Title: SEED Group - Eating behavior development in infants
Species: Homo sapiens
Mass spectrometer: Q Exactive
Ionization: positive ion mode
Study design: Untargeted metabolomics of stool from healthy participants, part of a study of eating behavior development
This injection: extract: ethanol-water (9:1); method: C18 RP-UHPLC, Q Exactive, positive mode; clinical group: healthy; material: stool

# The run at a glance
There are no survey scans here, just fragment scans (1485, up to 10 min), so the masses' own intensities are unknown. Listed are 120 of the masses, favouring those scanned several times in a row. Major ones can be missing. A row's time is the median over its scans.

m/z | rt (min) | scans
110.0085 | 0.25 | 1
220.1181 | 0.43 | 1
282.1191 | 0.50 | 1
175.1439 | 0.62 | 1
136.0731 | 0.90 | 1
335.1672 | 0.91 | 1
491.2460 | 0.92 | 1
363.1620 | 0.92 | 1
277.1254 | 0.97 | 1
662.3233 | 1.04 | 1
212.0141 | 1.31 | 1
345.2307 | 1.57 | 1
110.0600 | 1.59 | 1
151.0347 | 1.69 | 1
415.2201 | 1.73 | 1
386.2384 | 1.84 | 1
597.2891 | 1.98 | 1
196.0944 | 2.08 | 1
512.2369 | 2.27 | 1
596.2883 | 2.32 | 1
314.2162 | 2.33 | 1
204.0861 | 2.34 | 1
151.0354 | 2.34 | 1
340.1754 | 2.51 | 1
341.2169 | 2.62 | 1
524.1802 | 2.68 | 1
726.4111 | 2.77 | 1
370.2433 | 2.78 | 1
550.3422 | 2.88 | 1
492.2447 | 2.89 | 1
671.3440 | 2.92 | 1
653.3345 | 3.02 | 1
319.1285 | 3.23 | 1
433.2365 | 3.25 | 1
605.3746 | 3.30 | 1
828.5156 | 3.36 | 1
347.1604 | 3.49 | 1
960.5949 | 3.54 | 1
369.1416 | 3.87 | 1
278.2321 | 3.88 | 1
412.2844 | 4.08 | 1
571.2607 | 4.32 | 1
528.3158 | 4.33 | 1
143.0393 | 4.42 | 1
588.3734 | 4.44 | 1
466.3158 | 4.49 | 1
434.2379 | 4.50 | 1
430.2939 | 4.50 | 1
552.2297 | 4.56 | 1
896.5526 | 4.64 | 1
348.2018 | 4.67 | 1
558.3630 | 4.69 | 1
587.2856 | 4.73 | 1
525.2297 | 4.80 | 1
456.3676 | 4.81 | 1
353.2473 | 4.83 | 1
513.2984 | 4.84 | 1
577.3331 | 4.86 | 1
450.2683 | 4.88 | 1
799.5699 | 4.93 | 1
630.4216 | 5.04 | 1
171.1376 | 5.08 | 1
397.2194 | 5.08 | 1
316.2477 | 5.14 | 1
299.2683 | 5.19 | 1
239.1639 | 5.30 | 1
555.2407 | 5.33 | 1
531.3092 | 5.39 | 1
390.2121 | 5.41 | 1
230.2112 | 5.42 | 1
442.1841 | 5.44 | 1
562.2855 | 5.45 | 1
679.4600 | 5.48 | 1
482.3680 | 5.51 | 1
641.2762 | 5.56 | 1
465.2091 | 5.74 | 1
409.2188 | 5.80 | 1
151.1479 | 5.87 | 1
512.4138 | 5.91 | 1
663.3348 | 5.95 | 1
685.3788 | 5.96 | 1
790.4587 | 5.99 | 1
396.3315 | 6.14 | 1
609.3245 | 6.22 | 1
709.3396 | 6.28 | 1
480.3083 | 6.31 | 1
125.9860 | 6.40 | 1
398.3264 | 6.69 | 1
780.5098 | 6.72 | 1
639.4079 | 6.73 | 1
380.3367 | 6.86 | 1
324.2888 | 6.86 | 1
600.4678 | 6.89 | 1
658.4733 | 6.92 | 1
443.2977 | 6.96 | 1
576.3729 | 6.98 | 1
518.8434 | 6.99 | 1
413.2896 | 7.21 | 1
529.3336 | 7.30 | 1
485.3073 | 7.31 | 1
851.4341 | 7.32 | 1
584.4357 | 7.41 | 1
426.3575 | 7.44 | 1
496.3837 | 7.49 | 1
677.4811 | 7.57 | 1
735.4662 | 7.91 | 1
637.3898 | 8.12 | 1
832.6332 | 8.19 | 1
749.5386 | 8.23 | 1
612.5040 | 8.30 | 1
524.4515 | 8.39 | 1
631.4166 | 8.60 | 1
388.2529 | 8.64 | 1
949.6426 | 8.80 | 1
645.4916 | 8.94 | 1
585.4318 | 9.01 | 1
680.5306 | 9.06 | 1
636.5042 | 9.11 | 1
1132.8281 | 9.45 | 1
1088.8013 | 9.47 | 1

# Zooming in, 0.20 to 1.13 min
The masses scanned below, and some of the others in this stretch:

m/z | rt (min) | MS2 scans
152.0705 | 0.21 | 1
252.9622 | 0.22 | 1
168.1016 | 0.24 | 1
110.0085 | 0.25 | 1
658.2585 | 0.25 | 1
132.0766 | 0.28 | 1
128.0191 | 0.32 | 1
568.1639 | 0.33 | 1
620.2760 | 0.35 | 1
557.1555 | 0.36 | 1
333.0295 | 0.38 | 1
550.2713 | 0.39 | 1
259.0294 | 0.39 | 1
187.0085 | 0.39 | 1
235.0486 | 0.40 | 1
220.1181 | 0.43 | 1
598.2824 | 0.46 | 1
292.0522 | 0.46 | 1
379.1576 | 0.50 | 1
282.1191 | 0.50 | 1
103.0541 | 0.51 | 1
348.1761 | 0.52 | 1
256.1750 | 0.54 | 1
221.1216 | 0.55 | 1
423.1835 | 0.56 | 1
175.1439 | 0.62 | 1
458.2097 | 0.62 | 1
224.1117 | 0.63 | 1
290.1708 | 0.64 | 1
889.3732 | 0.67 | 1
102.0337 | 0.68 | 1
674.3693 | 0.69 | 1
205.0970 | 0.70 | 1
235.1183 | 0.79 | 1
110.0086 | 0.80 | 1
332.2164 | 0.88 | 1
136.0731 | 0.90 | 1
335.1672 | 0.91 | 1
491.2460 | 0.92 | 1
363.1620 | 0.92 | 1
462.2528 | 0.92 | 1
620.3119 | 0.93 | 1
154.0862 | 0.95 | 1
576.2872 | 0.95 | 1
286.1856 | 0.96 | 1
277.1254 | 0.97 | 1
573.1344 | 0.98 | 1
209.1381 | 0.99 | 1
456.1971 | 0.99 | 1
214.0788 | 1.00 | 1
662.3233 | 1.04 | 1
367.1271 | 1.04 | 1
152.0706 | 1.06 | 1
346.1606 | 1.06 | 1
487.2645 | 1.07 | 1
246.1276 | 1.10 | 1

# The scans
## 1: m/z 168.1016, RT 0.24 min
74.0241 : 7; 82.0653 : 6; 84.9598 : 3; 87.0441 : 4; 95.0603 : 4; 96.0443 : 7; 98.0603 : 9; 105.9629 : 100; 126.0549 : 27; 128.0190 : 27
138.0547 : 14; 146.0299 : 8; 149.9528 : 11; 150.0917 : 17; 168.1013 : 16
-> C9H14NO2+; most likely C9H13NO2 as [M+H]+. No structure assigned. Much of the strong signal is not assigned to this ion.

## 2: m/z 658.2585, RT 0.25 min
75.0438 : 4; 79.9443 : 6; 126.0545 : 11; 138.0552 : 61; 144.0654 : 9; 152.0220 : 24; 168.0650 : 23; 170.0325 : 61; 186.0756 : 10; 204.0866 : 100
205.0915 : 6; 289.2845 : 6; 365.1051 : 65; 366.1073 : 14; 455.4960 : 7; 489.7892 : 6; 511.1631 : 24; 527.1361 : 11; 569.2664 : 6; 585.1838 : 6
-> Small ions: 144.0654 C6H10NO3+, 138.0552 C7H8NO2+.

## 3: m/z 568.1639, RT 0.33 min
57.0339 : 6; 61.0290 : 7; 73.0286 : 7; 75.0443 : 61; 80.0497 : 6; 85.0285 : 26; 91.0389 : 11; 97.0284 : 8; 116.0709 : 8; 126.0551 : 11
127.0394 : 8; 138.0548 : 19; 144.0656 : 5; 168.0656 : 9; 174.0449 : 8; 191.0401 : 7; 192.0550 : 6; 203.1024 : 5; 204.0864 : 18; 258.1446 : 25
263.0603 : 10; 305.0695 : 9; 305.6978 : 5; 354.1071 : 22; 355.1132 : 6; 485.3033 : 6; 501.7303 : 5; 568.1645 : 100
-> Ion formula probably C20H35KNO15+. Confidence 0.58.
Structure candidates for C20H35NO15 [M+K]+, most likely first:
  globo-H, CC(=O)NC1C(O)OC(CO)C(O)C1OC1OC(CO)C(O)C(O)C1OC1OC(C)C(O)C(O)C1O (0.08)
  alpha-Fucp-(1->6)-Galp-(1->4)-GlcpNAc, CC(=O)NC1C(O)OC(CO)C(OC2OC(COC3OC(C)C(O)C(O)C3O)C(O)C(O)C2O)C1O (0.04)
  CC(=O)NC1C(OCC2OC(O)C(OC3OC(C)C(O)C(O)C3O)C(O)C2O)OC(CO)C(O)C1O (0.03)
  not listed (0.85)
Peak formulas, by exact mass:
  568.1645 C20H35KNO15+ precursor
  354.1071 C15H23KO7+•
  305.0695 C18H11NO4+•
  263.0603 C6H15O11+
  204.0864 C8H14NO5+
  174.0449 C9H11KO+•
  168.0656 C8H10NO3+
  144.0656 C6H10NO3+
  138.0548 C7H8NO2+
  127.0394 C6H7O3+
  126.0551 C6H8NO2+
  116.0709 C5H10NO2+
  97.0284 C5H5O2+
  91.0389 C3H7O3+
  85.0285 C4H5O2+
  80.0497 C5H6N+
  75.0443 C3H7O2+
  73.0286 C3H5O2+
  61.0290 C2H5O2+
  57.0339 C3H5O+

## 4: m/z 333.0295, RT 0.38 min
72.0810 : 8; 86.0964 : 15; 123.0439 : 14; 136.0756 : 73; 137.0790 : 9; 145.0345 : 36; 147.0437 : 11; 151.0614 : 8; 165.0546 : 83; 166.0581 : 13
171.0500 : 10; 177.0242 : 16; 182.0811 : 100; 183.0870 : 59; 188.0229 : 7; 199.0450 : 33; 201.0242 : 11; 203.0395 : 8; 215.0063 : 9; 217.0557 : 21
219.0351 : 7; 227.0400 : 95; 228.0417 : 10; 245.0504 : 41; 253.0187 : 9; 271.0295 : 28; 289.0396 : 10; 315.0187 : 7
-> Small ions: 123.0439 C7H7O2+, 86.0964 C5H12N+, 72.0810 C4H10N+.

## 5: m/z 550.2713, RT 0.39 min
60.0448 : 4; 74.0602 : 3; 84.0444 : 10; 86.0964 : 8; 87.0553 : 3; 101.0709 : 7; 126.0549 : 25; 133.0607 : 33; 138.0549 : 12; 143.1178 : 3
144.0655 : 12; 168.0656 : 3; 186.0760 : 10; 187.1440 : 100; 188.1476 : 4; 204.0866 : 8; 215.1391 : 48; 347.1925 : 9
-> Ion formula probably C22H40N5O11+. Confidence 0.85.
Peak formulas, by exact mass:
  347.1925 C14H27N4O6+
  215.1391 C10H19N2O3+
  204.0866 C8H14NO5+
  187.1440 C9H19N2O2+
  186.0760 C8H12NO4+
  144.0655 C6H10NO3+
  138.0549 C7H8NO2+
  133.0607 C4H9N2O3+
  126.0549 C6H8NO2+
  101.0709 C4H9N2O+
  86.0964 C5H12N+
  84.0444 C4H6NO+

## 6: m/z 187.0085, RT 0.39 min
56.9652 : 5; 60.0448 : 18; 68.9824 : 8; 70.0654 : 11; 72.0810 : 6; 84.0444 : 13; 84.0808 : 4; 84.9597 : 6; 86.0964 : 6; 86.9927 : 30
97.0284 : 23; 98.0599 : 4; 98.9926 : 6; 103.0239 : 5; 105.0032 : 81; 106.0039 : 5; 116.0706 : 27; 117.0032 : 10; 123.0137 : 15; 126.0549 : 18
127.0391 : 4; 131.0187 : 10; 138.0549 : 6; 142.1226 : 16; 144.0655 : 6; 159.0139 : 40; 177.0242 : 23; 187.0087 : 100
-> Precursor loses CO to 159.0139.

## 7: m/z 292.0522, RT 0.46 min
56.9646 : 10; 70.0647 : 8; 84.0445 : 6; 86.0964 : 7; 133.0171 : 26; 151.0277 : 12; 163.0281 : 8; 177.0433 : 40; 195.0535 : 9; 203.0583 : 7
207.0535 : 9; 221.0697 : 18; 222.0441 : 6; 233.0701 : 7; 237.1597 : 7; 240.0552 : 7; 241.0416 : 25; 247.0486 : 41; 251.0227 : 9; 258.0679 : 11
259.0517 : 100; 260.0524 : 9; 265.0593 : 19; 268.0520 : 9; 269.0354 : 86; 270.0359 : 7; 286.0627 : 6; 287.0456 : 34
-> Likely metal adduct ion. Confidence 0.60.

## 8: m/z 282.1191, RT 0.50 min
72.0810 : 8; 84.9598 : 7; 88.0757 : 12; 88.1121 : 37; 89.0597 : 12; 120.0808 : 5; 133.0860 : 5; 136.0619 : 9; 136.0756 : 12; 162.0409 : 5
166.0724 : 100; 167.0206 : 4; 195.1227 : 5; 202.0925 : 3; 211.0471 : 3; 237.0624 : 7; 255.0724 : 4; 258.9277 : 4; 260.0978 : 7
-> C11H16N5O4+; most likely C11H15N5O4 as [M+H]+. No structure assigned. This scan alone may not settle the call. Confidence 0.72.
Peak formulas, by exact mass:
  237.0624 C9H9N4O4+
  166.0724 C6H8N5O+
  162.0409 C6H4N5O+
  136.0756 C8H10NO+
  136.0619 C5H6N5+
  120.0808 C8H10N+
  89.0597 C4H9O2+
  88.0757 C4H10NO+
  72.0810 C4H10N+

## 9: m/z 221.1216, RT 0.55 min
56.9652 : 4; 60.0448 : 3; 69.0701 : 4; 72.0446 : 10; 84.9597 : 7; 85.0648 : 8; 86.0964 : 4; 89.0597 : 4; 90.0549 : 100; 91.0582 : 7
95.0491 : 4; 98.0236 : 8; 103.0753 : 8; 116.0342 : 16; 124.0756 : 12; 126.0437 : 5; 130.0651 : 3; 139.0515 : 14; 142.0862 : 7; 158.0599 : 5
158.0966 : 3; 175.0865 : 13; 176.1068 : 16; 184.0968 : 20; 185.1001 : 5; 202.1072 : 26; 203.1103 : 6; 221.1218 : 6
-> Tentatively pantothenic acid, CC(C)(CO)C(O)C(=O)NCCC(=O)O or a related isomer (C9H17NO5, [M+H]+). The selected precursor is its M+1 isotope peak. Confidence 0.59.

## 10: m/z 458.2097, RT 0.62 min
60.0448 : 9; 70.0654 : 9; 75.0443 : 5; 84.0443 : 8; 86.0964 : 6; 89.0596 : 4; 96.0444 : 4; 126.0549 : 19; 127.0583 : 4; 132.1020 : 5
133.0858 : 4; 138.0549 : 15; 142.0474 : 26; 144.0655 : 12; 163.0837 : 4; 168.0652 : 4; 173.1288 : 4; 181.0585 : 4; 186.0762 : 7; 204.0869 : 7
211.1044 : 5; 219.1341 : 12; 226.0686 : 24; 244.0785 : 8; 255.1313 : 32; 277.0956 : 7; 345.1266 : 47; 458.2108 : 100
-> C18H33N3NaO9+; most likely C18H33N3O9 as [M+Na]+. No structure assigned. This ion alone may not settle the call. Confidence 0.72.
Peak formulas, by exact mass:
  458.2108 C18H33N3NaO9+ precursor
  345.1266 C12H22N2NaO8+
  255.1313 C10H20N2NaO4+
  226.0686 C8H13NNaO5+
  219.1341 C9H19N2O4+
  211.1044 C8H16N2NaO3+
  204.0869 C8H14NO5+
  186.0762 C8H12NO4+
  181.0585 C6H10N2NaO3+
  173.1288 C8H17N2O2+
  168.0652 C8H10NO3+
  163.0837 C7H12N2NaO+
  144.0655 C6H10NO3+
  142.0474 C4H9NNaO3+
  138.0549 C7H8NO2+
  132.1020 C6H14NO2+
  126.0549 C6H8NO2+
  96.0444 C5H6NO+
  89.0596 C4H9O2+
  86.0964 C5H12N+
  84.0443 C4H6NO+
  75.0443 C3H7O2+
  70.0654 C4H8N+
  60.0448 C2H6NO+

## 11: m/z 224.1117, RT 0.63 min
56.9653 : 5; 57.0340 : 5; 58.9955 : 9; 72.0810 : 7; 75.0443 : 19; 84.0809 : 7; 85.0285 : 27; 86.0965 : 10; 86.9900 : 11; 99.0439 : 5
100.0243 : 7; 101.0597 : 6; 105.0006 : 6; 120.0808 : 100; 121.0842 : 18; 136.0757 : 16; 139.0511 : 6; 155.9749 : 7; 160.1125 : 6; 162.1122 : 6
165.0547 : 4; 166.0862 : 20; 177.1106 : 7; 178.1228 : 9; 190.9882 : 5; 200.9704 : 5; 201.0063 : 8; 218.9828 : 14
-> Tentatively Glycyl-phenylalanine, NCC(=O)NC(Cc1ccccc1)C(=O)O or a related isomer (C11H14N2O3, [M+H]+). The selected precursor is its M+1 isotope peak. Confidence 0.53.

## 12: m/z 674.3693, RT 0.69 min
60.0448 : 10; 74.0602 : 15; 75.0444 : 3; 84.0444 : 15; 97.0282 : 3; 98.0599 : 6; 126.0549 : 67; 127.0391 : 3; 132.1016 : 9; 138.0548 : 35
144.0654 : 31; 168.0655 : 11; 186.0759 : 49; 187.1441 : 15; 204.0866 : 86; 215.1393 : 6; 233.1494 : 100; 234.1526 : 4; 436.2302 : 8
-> Small ions: 168.0655 C8H10NO3+, 144.0654 C6H10NO3+, 138.0548 C7H8NO2+, 132.1016 C6H14NO2+, 126.0549 C6H8NO2+, 98.0599 C5H8NO+, 84.0444 C4H6NO+, 74.0602 C3H8NO+, 60.0448 C2H6NO+.

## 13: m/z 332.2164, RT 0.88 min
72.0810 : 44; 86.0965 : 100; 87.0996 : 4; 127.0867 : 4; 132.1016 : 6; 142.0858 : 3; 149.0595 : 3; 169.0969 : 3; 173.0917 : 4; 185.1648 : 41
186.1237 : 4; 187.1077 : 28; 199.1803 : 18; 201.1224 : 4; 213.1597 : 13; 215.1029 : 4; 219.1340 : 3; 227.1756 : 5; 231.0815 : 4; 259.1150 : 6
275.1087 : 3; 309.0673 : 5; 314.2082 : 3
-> C15H30N3O5+; most likely C15H29N3O5 as [M+H]+. No structure assigned. Confidence 0.96. Class: Polypeptides.
Structure candidates for C15H29N3O5 [M+H]+, most likely first:
  Ile-Ile-Ser, CCC(C)C(N)C(=O)NC(C(=O)NC(CO)C(=O)O)C(C)CC (0.09)
  Ile-Leu-Ser, CCC(C)C(N)C(=O)NC(CC(C)C)C(=O)NC(CO)C(=O)O (0.08)
  Leu-Ile-Ser, CCC(C)C(NC(=O)C(N)CC(C)C)C(=O)NC(CO)C(=O)O (0.07)
  Leu-Leu-Ser, CC(C)CC(N)C(=O)NC(CC(C)C)C(=O)NC(CO)C(=O)O (0.05)
  not listed (0.71)
Peak formulas, by exact mass:
  227.1756 C12H23N2O2+
  215.1029 C9H15N2O4+
  213.1597 C11H21N2O2+
  199.1803 C11H23N2O+
  187.1077 C8H15N2O3+
  185.1648 C10H21N2O+
  132.1016 C6H14NO2+
  86.0965 C5H12N+
  72.0810 C4H10N+

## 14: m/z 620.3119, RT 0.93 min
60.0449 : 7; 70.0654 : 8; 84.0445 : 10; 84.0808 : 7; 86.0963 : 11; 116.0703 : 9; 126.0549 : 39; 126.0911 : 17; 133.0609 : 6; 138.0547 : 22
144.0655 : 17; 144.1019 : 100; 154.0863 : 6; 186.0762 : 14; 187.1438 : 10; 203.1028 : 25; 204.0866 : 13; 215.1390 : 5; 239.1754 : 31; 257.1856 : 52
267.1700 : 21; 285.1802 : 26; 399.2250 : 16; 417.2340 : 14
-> Precursor loses C8H13NO5 to 417.2340. Small ions: 154.0863 C8H12NO2+, 144.1019 C7H14NO2+, 144.0655 C6H10NO3+, 138.0547 C7H8NO2+, 126.0911 C7H12NO+, 126.0549 C6H8NO2+, 116.0703 C5H10NO2+, 86.0963 C5H12N+, 84.0808 C5H10N+, 84.0445 C4H6NO+, 70.0654 C4H8N+, 60.0449 C2H6NO+.

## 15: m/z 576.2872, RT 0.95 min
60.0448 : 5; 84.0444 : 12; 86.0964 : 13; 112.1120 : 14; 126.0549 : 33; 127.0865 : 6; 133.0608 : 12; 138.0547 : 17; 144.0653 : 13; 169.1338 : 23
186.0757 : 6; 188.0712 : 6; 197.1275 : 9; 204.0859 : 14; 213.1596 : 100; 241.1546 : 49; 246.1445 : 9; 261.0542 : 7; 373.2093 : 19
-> Precursor loses C8H13NO5 to 373.2093. Small ions: 169.1338 C9H17N2O+, 144.0653 C6H10NO3+, 138.0547 C7H8NO2+, 127.0865 C6H11N2O+, 126.0549 C6H8NO2+, 112.1120 C7H14N+, 86.0964 C5H12N+, 84.0444 C4H6NO+, 60.0448 C2H6NO+. Tentative formulas, best first: C24H42N5O11+, score 0.15.

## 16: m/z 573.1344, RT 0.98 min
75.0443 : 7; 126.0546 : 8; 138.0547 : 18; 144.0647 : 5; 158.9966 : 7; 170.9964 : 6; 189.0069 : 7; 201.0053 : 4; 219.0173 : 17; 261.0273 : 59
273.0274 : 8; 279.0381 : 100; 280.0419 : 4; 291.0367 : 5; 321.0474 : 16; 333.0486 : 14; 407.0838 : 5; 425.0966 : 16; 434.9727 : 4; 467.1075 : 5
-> Small ions: 138.0547 C7H8NO2+, 75.0443 C3H7O2+.

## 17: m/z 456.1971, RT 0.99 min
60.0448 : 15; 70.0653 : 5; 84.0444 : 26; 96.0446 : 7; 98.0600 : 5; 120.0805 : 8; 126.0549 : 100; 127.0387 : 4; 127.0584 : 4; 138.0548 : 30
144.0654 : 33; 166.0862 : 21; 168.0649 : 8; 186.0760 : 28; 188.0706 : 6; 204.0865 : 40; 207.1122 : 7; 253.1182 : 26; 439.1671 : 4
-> C20H30N3O9+; most likely C20H29N3O9 as [M+H]+. No structure assigned. Confidence 0.86.
Structure candidates for C20H29N3O9 [M+H]+, most likely first:
  CNC(=O)C(COC1OC(CO)C(O)C(O)C1NC(C)=O)NC(=O)OCc1ccccc1 (0.12)
  CC(=O)NC1C(OCC(N)C(=O)NC(Cc2ccccc2)C(=O)O)OC(CO)C(O)C1O (in silico) (0.08)
  CC(=O)NC1C(OCC(NC(=O)C(N)Cc2ccccc2)C(=O)O)OC(CO)C(O)C1O (in silico) (0.07)
  not listed (0.73)
Peak formulas, by exact mass:
  253.1182 C12H17N2O4+
  207.1122 C11H15N2O2+
  204.0865 C8H14NO5+
  188.0706 C11H10NO2+
  186.0760 C8H12NO4+
  168.0649 C8H10NO3+
  166.0862 C9H12NO2+
  144.0654 C6H10NO3+
  138.0548 C7H8NO2+
  126.0549 C6H8NO2+
  120.0805 C8H10N+
  98.0600 C5H8NO+
  96.0446 C5H6NO+
  84.0444 C4H6NO+
  70.0653 C4H8N+
  60.0448 C2H6NO+

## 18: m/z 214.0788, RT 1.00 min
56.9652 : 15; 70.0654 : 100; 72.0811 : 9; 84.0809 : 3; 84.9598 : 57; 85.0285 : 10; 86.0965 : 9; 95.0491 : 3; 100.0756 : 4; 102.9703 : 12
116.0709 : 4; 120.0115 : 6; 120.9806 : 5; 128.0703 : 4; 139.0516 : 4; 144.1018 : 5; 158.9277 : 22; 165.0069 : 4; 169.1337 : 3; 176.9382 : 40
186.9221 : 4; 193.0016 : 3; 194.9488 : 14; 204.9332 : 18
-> Small ions: 85.0285 C4H5O2+.

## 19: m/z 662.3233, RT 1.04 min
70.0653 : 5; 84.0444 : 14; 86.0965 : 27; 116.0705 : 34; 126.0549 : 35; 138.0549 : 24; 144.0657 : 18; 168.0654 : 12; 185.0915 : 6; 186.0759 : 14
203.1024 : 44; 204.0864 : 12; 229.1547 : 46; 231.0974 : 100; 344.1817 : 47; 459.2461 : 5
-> Small ions: 168.0654 C8H10NO3+, 144.0657 C6H10NO3+, 138.0549 C7H8NO2+, 126.0549 C6H8NO2+, 116.0705 C5H10NO2+, 86.0965 C5H12N+, 84.0444 C4H6NO+.

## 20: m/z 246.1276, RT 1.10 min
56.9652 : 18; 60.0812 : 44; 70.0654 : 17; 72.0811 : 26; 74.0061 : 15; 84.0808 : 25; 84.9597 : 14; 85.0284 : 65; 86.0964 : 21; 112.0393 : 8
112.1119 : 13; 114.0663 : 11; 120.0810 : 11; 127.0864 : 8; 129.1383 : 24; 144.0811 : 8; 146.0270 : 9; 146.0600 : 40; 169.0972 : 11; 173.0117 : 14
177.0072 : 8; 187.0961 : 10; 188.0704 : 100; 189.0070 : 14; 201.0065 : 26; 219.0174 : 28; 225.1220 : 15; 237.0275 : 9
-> Small ions: 169.0972 C8H13N2O2+, 144.0811 C10H10N+, 129.1383 C7H17N2+, 127.0864 C6H11N2O+, 114.0663 C4H8N3O+, 112.1119 C7H14N+, 112.0393 C5H6NO2+, 86.0964 C5H12N+, 85.0284 C4H5O2+, 84.0808 C5H10N+, 72.0811 C4H10N+, 70.0654 C4H8N+, 60.0812 C3H10N+.

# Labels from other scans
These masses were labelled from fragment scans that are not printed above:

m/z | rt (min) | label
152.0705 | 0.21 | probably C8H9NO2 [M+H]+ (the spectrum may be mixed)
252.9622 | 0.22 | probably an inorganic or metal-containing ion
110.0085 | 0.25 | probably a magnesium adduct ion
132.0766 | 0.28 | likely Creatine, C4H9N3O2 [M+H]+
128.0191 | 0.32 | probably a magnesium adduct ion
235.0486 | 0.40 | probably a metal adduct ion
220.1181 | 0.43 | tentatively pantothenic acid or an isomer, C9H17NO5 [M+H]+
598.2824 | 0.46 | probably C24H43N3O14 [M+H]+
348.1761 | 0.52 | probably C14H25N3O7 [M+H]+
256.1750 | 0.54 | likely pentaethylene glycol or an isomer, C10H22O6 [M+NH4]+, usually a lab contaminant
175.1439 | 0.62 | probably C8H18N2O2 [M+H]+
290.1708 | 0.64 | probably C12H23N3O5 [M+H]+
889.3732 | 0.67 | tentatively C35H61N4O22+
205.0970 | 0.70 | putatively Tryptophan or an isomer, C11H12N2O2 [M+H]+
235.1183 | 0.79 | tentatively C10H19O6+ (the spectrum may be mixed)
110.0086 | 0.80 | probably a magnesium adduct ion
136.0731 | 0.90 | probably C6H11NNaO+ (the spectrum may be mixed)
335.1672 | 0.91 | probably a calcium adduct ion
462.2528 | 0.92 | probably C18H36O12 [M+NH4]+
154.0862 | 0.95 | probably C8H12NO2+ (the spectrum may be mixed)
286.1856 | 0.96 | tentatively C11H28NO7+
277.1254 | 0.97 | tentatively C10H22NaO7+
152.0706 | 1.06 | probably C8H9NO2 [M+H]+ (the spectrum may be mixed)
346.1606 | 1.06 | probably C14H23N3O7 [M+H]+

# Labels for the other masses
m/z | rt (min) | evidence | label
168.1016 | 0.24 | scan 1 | probably C9H13NO2 [M+H]+ (the spectrum may be mixed)
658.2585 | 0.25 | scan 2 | not assigned
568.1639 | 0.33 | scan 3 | tentatively C20H35KNO15+
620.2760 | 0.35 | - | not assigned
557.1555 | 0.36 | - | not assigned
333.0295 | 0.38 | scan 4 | not assigned
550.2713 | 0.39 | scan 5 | tentatively C22H40N5O11+
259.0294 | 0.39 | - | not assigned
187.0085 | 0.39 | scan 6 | not assigned
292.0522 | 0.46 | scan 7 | probably a metal adduct ion
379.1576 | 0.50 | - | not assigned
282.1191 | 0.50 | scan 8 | probably C11H15N5O4 [M+H]+
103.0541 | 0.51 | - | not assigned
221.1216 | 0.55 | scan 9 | perhaps an isotope peak of C9H18NO5+
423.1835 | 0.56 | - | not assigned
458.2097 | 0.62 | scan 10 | probably C18H33N3O9 [M+Na]+
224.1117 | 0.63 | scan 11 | perhaps an isotope peak of C11H15N2O3+
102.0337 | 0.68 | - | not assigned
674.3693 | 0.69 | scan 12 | not assigned
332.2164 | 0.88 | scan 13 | probably C15H29N3O5 [M+H]+
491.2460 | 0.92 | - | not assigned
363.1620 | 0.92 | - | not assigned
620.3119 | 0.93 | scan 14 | not assigned
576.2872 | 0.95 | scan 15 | not assigned
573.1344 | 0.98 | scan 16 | not assigned
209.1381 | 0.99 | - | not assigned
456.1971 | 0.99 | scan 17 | probably C20H29N3O9 [M+H]+
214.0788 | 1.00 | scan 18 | not assigned
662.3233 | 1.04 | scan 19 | not assigned
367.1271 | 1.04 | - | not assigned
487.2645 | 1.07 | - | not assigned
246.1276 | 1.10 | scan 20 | not assigned